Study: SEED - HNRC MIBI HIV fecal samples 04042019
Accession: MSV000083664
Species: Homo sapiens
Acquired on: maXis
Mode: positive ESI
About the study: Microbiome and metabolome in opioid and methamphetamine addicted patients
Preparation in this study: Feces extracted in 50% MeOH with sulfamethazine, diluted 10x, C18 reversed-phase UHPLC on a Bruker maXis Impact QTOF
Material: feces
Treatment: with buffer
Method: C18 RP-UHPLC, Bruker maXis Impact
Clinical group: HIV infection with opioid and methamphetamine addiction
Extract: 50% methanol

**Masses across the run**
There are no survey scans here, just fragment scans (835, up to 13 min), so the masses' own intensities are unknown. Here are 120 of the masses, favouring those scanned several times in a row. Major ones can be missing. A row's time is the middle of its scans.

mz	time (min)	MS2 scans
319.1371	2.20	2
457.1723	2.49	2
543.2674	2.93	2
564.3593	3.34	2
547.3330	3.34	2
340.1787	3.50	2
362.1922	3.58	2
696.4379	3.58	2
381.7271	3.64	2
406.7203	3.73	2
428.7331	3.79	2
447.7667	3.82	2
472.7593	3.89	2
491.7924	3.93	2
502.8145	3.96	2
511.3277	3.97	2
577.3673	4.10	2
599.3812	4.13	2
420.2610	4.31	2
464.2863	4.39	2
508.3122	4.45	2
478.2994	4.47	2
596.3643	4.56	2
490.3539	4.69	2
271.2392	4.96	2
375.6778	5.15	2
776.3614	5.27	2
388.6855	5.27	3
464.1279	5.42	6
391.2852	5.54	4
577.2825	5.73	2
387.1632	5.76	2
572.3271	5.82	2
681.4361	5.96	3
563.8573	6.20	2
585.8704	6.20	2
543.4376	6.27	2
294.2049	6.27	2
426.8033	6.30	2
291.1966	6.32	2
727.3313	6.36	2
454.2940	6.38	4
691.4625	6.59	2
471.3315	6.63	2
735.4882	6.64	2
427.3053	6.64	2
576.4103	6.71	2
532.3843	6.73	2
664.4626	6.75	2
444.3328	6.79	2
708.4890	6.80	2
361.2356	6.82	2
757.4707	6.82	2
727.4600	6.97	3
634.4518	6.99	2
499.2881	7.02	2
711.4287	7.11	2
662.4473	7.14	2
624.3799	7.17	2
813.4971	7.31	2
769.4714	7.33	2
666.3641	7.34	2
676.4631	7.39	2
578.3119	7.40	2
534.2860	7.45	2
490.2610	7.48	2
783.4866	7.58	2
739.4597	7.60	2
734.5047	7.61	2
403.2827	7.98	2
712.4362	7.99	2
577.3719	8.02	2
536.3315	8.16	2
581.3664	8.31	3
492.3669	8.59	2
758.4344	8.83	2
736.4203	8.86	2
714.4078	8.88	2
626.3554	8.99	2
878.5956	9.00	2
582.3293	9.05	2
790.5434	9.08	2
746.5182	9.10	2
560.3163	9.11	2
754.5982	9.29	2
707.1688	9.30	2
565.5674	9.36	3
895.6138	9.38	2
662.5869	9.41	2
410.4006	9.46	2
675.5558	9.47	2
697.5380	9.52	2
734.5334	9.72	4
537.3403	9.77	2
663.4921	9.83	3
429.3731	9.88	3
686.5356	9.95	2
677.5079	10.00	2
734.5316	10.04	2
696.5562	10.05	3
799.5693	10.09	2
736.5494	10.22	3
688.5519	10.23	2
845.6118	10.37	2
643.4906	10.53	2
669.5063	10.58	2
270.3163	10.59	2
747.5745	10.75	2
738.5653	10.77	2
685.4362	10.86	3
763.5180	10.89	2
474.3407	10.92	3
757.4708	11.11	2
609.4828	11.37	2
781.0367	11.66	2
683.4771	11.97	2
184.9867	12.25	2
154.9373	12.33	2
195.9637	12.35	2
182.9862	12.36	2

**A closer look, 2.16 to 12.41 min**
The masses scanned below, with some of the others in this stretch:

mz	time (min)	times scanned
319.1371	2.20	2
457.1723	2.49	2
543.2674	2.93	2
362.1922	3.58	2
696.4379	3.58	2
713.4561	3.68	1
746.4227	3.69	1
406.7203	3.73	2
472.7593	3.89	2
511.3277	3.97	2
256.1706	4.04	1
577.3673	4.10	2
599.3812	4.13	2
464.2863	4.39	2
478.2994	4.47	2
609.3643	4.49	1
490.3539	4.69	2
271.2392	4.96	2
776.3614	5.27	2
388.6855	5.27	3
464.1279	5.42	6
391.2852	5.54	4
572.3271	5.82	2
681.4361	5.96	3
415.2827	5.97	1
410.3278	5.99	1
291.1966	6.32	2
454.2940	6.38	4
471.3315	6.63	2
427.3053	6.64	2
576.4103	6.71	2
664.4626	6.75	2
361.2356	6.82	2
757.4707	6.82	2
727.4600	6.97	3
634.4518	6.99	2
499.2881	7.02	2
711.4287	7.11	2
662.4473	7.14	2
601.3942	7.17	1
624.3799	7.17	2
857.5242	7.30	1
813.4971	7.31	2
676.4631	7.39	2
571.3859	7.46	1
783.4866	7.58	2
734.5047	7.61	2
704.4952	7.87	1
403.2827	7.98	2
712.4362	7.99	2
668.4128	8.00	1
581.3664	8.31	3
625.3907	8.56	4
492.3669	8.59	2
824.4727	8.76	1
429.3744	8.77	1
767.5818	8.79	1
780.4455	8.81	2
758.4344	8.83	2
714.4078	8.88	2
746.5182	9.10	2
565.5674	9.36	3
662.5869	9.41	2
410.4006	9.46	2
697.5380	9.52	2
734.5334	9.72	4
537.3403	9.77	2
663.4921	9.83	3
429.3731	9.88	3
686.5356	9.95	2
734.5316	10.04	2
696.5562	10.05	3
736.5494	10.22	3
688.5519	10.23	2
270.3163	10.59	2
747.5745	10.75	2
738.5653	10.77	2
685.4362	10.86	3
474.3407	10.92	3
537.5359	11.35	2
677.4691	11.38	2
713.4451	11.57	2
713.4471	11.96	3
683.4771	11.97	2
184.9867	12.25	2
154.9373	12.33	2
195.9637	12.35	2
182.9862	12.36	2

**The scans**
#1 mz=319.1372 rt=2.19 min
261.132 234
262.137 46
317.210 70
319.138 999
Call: Composition C12H24NaO8+; not identified further. Confidence 0.91.
Assigned peaks:
  m/z 261.132 C10H22NaO6+ (C2H2O2 lost)
  m/z 319.138 C12H24NaO8+ (precursor)

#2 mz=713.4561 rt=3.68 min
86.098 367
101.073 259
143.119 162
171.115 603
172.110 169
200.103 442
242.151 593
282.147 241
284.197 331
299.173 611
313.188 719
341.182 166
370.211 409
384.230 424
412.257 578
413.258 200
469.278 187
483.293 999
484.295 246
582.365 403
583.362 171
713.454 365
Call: Ion C33H61N8O9+, likely [M+H]+ of C33H60N8O9; structure open. Confidence 0.97.
Assigned peaks:
  m/z 86.098 C5H12N+
  m/z 143.119 C7H15N2O+
  m/z 171.115 C8H15N2O2+
  m/z 200.103 C6H12N6O2+•
  m/z 242.151 C11H20N3O3+
  m/z 284.197 C12H24N6O2+•
  m/z 483.293 C17H39N8O8+
  m/z 582.365 C27H48N7O7+ (C6H13NO2 lost)
  m/z 713.454 C33H61N8O9+ (precursor)

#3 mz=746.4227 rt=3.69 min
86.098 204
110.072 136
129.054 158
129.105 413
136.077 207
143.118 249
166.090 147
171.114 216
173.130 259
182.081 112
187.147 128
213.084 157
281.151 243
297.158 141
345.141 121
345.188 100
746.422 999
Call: Small ions: 171.114 C8H15N2O2+, 136.077 C8H10NO+, 110.072 C5H8N3+.

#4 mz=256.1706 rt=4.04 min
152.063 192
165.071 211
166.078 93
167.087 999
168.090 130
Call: Composition C17H22NO+; not identified further. Confidence 1.00. Likely class: Benzene and substituted derivatives.
Assigned peaks:
  m/z 152.063 C12H8+•
  m/z 167.087 C13H11+ (C4H11NO lost)

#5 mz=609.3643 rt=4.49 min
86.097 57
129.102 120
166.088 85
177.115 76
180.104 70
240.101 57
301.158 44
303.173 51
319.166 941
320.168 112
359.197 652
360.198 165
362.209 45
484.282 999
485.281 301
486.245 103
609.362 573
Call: Small ions: 166.088 C9H12NO2+, 86.097 C5H12N+.

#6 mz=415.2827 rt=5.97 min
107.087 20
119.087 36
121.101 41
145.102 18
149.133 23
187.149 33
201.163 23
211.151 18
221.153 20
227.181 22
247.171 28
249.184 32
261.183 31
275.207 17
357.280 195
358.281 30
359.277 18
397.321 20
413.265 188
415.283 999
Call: [M+Na]+ of C24H40O4; probably Deoxycholic acid, CC(CCC(=O)O)C1CCC2C3CCC4CC(O)CCC4(C)C3CC(O)C12C or a near isomer. Confidence 0.84.
Structure candidates for C24H40O4 [M+Na]+, most likely first:
  Deoxycholic acid, CC(CCC(=O)O)C1CCC2C3CCC4CC(O)CCC4(C)C3CC(O)C12C 0.37
  ChenoDeoxyCholic acid, CC(CCC(=O)O)C1CCC2C3C(O)CC4CC(O)CCC4(C)C3CCC12C 0.08
  CC(CCC(=O)O)C1CCC2C3CCC4CC(O)CCC4(C)C3C(O)CC12C 0.06
  1beta,3alpha-Dihydroxy-5beta-cholan-24-oic Acid, CC(CCC(=O)O)C1CCC2C3CCC4CC(O)CC(O)C4(C)C3CCC12C 0.04
  Avideoxycholic acid, CC(CCC(=O)O)C1C(O)CC2C3CCC4CC(O)CCC4(C)C3CCC21C 0.03
  not listed 0.42
Assigned peaks:
  m/z 107.087 C8H11+
  m/z 119.087 C9H11+
  m/z 145.102 C11H13+
  m/z 149.133 C11H17+
  m/z 187.149 C14H19+
  m/z 211.151 C16H19+
  m/z 221.153 C12H22NaO2+ (C12H18O2 lost)
  m/z 227.181 C17H23+
  m/z 247.171 C16H23O2+ (C8H17NaO2 lost)
  m/z 249.184 C14H26NaO2+ (C10H14O2 lost)
  m/z 415.283 C24H40NaO4+ (precursor)

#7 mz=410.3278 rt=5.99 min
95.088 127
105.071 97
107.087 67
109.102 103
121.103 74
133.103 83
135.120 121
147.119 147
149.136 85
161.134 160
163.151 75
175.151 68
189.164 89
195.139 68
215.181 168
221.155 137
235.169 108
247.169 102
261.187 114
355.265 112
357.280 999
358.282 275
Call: Elutes with scan 6, and together they fit one molecule, C24H40O4, as [M+Na]+ there and [M+NH4]+ here. So this ion is probably C24H44NO4+.
Structure candidates for C24H40O4 [M+NH4]+, most likely first:
  Hyodeoxycholic acid, CC(CCC(=O)O)C1CCC2C3CC(O)C4CC(O)CCC4(C)C3CCC12C 0.11
  Deoxycholic acid, CC(CCC(=O)O)C1CCC2C3CCC4CC(O)CCC4(C)C3CC(O)C12C 0.07
  Avideoxycholic acid, CC(CCC(=O)O)C1C(O)CC2C3CCC4CC(O)CCC4(C)C3CCC21C 0.04
  ChenoDeoxyCholic acid, CC(CCC(=O)O)C1CCC2C3C(O)CC4CC(O)CCC4(C)C3CCC12C 0.04
  CC(CCC(=O)O)C1CCC2C3CCC4CC(O)CCC4(CO)C3CCC12C 0.03
  not listed 0.71
Assigned peaks:
  m/z 105.071 C8H9+
  m/z 107.087 C8H11+
  m/z 109.102 C8H13+
  m/z 121.103 C9H13+
  m/z 133.103 C10H13+
  m/z 161.134 C12H17+
  m/z 195.139 C12H19O2+
  m/z 215.181 C16H23+
  m/z 221.155 C14H21O2+ (C10H23NO2 lost)
  m/z 357.280 C24H37O2+ (2 H2O + NH3 lost)

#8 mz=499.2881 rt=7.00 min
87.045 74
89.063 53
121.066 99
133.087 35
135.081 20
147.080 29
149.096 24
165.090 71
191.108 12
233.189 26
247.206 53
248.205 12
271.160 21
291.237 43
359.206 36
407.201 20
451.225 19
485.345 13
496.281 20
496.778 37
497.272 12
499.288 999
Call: Small ions: 133.087 C6H13O3+, 121.066 C8H9O+, 87.045 C4H7O2+.

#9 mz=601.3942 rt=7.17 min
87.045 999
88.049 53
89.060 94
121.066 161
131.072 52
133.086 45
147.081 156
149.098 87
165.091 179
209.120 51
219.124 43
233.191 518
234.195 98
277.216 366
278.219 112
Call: [M+H]+ of C32H56O10; best candidate, uncertain: CCCCCCCCc1ccc(OCCOCCOCCOCCOCCOCCOCCOCCOC(C)=O)cc1. Confidence 0.61. Likely class: Phenol ethers.
Structure candidates for C32H56O10 [M+H]+, most likely first:
  CCCCCCCCc1ccc(OCCOCCOCCOCCOCCOCCOCCOCCOC(C)=O)cc1 0.61
  CCCCCCCCc1ccc(OCCOCCOCCOCCOCCOCCOCCOCCC(=O)OC)cc1 0.03
  not listed 0.36
Assigned peaks:
  m/z 87.045 C4H7O2+
  m/z 89.060 C4H9O2+
  m/z 121.066 C8H9O+
  m/z 131.072 C6H11O3+
  m/z 133.086 C6H13O3+
  m/z 147.081 C10H11O+
  m/z 149.098 C10H13O+
  m/z 209.120 C12H17O3+
  m/z 219.124 C10H19O5+
  m/z 233.191 C16H25O+

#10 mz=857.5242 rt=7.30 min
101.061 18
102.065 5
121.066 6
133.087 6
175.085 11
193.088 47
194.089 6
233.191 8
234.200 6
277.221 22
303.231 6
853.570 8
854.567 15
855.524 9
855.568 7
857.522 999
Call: Small ions: 121.066 C8H9O+, 101.061 C5H9O2+.

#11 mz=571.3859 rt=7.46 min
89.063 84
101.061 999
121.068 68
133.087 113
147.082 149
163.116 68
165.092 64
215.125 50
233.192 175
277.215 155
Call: Tentative composition C31H55O9+. Another ion of the same compound would help confirm this. Confidence 0.89.
Assigned peaks:
  m/z 101.061 C5H9O2+
  m/z 147.082 C10H11O+
  m/z 165.092 C10H13O2+
  m/z 233.192 C16H25O+

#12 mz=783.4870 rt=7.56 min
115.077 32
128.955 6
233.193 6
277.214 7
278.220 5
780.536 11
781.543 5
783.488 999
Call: Composition C40H72NaO13+; not identified further. Another ion of the same compound would help confirm this.

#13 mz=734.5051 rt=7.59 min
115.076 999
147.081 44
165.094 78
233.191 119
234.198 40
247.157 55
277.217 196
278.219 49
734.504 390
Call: [M+NH4]+ of C38H68O12; best candidate, uncertain: CCCCCCCCc1ccc(OCCOCCOCCOCCOCCOCCOCCOCCOCCOCCOC(=O)CCC)cc1. Confidence 0.60.
Structure candidates, most likely first:
  CCCCCCCCc1ccc(OCCOCCOCCOCCOCCOCCOCCOCCOCCOCCOC(=O)CCC)cc1 as [M+NH4]+ 0.60
  C=COCCOCCOCCOCCOCCOCCOCCOCCOCCOCCOCCOc1ccc(CCCCCCCC)cc1 as [M+NH4]+ 0.05
  CCCCCCCCc1ccc(OCCOCCOCCOCCOCCOCCOCCOCCOCCOCCOCCOCCN)cc1 as [M+H]+ 0.04
  CCCC(=O)OCCOCCOCCOCCOCCOCCOCCOCCOCCOCCOc1ccc(C(C)(C)CC(C)(C)C)cc1 as [M+NH4]+ (in silico) 0.03
  not listed 0.28
Assigned peaks:
  m/z 115.076 C6H11O2+
  m/z 147.081 C10H11O+
  m/z 233.191 C16H25O+
  m/z 277.217 C18H29O2+
  m/z 734.504 C38H72NO12+ (precursor)

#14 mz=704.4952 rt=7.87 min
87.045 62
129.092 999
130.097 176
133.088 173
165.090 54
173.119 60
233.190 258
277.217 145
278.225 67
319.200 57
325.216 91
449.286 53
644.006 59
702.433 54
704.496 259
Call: Ion C37H70NO11+, likely [M+NH4]+ of C37H66O11; structure open. Confidence 0.92.
Structure candidates for C37H66O11 [M+NH4]+, most likely first:
  CCCCCCCCc1ccc(OCCOCCOCCOCCOCCOCCOCCOCCOCCOC(=O)CCCC)cc1 (in silico) 0.07
  CCCCCCCCc1ccc(OCCOCCOCCOCCOCCOCCOCCOCCOCCOC(=O)C(C)CC)cc1 (in silico) 0.04
  not listed 0.89
Assigned peaks:
  m/z 87.045 C4H7O2+
  m/z 129.092 C7H13O2+
  m/z 173.119 C9H17O3+
  m/z 277.217 C18H29O2+
  m/z 704.496 C37H70NO11+ (precursor)

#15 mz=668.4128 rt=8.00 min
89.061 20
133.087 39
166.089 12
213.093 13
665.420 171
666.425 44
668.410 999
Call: Small ions: 133.087 C6H13O3+, 89.061 C4H9O2+.

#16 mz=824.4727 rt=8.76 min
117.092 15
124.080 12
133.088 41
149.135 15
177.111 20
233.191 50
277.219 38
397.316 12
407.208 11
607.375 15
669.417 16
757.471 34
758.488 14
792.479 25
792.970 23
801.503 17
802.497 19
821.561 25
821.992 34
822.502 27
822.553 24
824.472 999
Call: Small ions: 133.088 C6H13O3+, 117.092 C6H13O2+.

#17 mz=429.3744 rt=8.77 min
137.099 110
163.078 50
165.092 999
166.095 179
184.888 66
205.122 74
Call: Candidate ion formulas, none certain: C29H49O2+, score 0.54.

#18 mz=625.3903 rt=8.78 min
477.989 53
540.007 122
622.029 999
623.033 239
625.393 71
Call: Tentative composition C32H58NaO10+. Another ion of the same compound would help confirm this. Some main peaks are unassigned, so the spectrum may be mixed.

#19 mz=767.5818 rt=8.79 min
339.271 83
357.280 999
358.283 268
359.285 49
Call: Ion C48H79O7+, likely [M+H]+ of C48H78O7; structure open. Confidence 0.90. Likely class: Steroids and steroid derivatives.
Structure candidates for C48H78O7 [M+H]+, most likely first:
  CC(CCC(=O)OC1CCC2(C)C(C1)CC(O)C1C2CCC2(C)C(C(C)CCC(=O)O)CCC12)C1CCC2C3C(O)CC4CC(O)CCC4(C)C3CCC12C 0.12
  CC(CCC(=O)OC1CCC2(C)C(CCC3C2CC(O)C2(C)C(C(C)CCC(=O)O)CCC32)C1)C1CCC2C3CCC4CC(O)CCC4(C)C3CC(O)C12C 0.08
  CC(CCC(=O)O)C1CCC2C3C(O)CC4CC(OC(=O)CCC(C)C5CCC6C7CCC8CC(O)CCC8(C)C7CC(O)C56C)CCC4(C)C3CCC12C 0.03
  CC(CCC(=O)OC1CCC2(C)C(C1)CC(O)C1C2CCC2(C)C(C(C)CCC(=O)O)CCC12)C1CCC2C3CC(O)C4CC(O)CCC4(C)C3CCC12C 0.03
  CC(CCC(=O)OC1CC2CC(O)CCC2(C)C2CCC3(C)C(C(C)CCC(=O)O)CCC3C12)C1CCC2C3C(O)CC4CC(O)CCC4(C)C3CCC12C 0.03
  not listed 0.71
Assigned peaks:
  m/z 339.271 C24H35O+
  m/z 357.280 C24H37O2+

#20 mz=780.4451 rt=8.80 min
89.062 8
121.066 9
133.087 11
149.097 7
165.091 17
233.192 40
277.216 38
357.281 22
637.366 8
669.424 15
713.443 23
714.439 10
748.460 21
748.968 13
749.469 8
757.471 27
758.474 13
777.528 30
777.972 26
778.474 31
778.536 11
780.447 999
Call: Small ions: 133.087 C6H13O3+, 121.066 C8H9O+.

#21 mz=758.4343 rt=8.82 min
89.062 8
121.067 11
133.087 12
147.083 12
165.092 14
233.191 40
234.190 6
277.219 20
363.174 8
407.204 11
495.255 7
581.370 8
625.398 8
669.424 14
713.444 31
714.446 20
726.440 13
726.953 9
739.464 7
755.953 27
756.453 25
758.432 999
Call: Small ions: 133.087 C6H13O3+.

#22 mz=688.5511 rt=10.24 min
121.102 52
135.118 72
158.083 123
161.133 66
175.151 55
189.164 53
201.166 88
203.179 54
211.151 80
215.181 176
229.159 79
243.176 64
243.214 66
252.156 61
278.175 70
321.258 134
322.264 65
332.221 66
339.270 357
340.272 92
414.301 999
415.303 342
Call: Ion C42H74NO6+, likely [M+H]+ of C42H73NO6; structure open. Confidence 0.95. Likely class: Steroids and steroid derivatives.
Structure candidates for C42H73NO6 [M+H]+, most likely first:
  CCCCCCCCCCCCCCCC(=O)OC1CCC2(C)C(CCC3C2CC(O)C2(C)C(C(C)CCC(=O)NCC(=O)O)CCC32)C1 0.45
  not listed 0.55
Assigned peaks:
  m/z 121.102 C9H13+
  m/z 135.118 C10H15+
  m/z 158.083 C7H12NO3+
  m/z 161.133 C12H17+
  m/z 189.164 C14H21+
  m/z 201.166 C15H21+
  m/z 215.181 C16H23+
  m/z 229.159 C16H21O+
  m/z 243.176 C17H23O+
  m/z 243.214 C18H27+
  m/z 339.270 C24H35O+

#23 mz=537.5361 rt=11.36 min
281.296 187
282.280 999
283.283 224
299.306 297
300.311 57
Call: [M+H]+ of C34H68N2O2; a weak lead is N-[2-(hexadecanoylamino)ethyl]hexadecanamide, CCCCCCCCCCCCCCCC(=O)NCCNC(=O)CCCCCCCCCCCCCCC or something close to it. A better scan would help confirm this. Confidence 0.67.
Assigned peaks:
  m/z 281.296 C18H37N2+
  m/z 282.280 C18H36NO+

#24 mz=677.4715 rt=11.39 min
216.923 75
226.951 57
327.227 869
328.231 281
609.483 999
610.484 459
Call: Candidate ion formulas, none certain: C36H71O7P2+, score 0.09.

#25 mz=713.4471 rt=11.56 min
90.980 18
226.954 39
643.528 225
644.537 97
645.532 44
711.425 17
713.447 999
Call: Tentative composition C36H66NaO12+. Another ion of the same compound would help confirm this.

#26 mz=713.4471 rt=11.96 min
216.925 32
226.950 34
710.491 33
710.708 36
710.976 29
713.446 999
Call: Composition C36H66NaO12+; not identified further. Another ion of the same compound would help confirm this.

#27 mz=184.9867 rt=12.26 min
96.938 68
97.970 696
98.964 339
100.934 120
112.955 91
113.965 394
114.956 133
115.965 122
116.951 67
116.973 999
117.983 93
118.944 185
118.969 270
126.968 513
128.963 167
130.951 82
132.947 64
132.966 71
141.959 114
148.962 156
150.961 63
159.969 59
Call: Likely inorganic or metal-containing ion. Confidence 0.80.

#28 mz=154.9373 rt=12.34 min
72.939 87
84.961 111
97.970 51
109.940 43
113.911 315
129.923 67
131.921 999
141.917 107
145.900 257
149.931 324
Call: Likely inorganic or metal-containing ion. Confidence 0.80.

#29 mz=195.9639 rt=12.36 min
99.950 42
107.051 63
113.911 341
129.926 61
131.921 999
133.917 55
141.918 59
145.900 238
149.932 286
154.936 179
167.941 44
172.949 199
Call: Likely inorganic or metal-containing ion. Confidence 0.80.

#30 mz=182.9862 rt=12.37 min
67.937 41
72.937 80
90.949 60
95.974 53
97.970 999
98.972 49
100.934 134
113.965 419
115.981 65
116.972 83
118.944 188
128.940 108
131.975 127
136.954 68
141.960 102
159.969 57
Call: Likely inorganic or metal-containing ion. Confidence 0.80.

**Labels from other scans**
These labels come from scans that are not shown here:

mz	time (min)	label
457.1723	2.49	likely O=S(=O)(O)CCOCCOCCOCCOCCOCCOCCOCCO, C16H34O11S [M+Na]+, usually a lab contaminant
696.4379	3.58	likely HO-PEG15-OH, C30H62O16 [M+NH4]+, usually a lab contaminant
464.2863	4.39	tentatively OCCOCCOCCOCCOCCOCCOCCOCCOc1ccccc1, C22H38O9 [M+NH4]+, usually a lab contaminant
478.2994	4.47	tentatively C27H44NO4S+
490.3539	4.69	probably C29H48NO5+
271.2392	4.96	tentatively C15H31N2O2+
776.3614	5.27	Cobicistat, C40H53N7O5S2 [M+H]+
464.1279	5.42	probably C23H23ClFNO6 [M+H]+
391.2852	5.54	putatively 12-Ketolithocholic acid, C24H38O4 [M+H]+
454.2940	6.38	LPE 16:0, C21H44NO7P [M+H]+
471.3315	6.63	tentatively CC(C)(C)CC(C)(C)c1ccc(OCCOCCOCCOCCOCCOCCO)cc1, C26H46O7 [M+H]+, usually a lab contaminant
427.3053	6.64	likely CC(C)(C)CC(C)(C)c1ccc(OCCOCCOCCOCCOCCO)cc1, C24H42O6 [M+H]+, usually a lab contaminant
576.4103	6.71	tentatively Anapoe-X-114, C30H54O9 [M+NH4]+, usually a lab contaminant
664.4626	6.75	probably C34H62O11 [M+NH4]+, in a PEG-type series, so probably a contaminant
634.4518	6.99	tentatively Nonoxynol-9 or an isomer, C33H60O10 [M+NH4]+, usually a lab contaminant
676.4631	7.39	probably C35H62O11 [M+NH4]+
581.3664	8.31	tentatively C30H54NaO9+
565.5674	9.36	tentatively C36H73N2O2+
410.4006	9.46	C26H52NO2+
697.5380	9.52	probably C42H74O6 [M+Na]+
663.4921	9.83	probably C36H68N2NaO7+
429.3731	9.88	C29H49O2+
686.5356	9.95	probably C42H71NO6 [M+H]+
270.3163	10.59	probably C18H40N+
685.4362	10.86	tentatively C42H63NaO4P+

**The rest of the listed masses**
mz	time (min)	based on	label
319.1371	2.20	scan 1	C12H24NaO8+
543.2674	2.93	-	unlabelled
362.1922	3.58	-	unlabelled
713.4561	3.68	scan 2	probably C33H60N8O9 [M+H]+
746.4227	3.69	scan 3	unlabelled
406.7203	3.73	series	probably an ethoxylated polymer, in a series with steps of C2H4O
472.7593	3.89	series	probably an ethoxylated polymer, in a series with steps of C2H4O
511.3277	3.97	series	probably an ethoxylated polymer, in a series with steps of C2H4O
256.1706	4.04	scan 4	C17H22NO+
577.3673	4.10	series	probably an ethoxylated polymer, in a series with steps of C2H4O
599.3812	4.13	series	probably an ethoxylated polymer, in a series with steps of C2H4O
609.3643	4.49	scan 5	unlabelled
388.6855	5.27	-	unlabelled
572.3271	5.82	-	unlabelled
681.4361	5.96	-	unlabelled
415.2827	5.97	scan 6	likely Deoxycholic acid or an isomer, C24H40O4 [M+Na]+
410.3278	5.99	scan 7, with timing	probably [M+NH4]+ of the molecule that gives 415.2827 (likely Deoxycholic acid or an isomer)
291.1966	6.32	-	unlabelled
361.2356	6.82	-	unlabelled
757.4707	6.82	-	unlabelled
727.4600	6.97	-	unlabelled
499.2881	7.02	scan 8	unlabelled
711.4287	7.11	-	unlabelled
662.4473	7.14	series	probably an ethoxylated polymer, in a series with steps of C2H4O
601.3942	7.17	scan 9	tentatively CCCCCCCCc1ccc(OCCOCCOCCOCCOCCOCCOCCOCCOC(C)=O)cc1, C32H56O10 [M+H]+, usually a lab contaminant
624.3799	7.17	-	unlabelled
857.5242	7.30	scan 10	unlabelled
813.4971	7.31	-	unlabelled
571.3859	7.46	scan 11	tentatively C31H55O9+
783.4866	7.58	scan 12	probably C40H72NaO13+
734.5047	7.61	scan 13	tentatively CCCCCCCCc1ccc(OCCOCCOCCOCCOCCOCCOCCOCCOCCOCCOC(=O)CCC)cc1, C38H68O12 [M+NH4]+, usually a lab contaminant
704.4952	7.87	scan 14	probably C37H66O11 [M+NH4]+
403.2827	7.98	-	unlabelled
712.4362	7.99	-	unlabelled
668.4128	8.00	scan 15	unlabelled
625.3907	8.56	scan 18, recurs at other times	tentatively C32H58NaO10+ (the spectrum may be mixed) (perhaps background, or a peak's tail)
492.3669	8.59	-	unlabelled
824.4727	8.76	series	probably an ethoxylated polymer, in a series with steps of C2H4O
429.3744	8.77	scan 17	unlabelled
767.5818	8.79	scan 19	probably C48H78O7 [M+H]+
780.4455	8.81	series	probably an ethoxylated polymer, in a series with steps of C2H4O
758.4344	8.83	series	probably an ethoxylated polymer, in a series with steps of C2H4O
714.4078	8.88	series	probably an ethoxylated polymer, in a series with steps of C2H4O
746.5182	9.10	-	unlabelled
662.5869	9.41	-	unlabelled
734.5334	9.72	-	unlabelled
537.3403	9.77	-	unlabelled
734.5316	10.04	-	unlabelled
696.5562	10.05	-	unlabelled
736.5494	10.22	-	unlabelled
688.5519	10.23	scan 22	probably C42H73NO6 [M+H]+
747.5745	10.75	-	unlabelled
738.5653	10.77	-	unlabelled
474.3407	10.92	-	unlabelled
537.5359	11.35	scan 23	tentatively N-[2-(hexadecanoylamino)ethyl]hexadecanamide or an isomer, C34H68N2O2 [M+H]+, usually a lab contaminant
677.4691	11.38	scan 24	unlabelled
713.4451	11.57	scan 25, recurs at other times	tentatively C36H66NaO12+ (perhaps background, or a peak's tail)
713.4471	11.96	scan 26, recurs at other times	probably C36H66NaO12+ (perhaps background, or a peak's tail)
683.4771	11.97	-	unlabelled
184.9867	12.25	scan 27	probably an inorganic or metal-containing ion
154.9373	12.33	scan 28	probably an inorganic or metal-containing ion
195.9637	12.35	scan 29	probably an inorganic or metal-containing ion
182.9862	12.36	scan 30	probably an inorganic or metal-containing ion

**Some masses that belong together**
- At 5.97 min, 2 masses probably come from one molecule, likely Deoxycholic acid or an isomer (C24H40O4): 415.2827 [M+Na]+ and 410.3278 [M+NH4]+.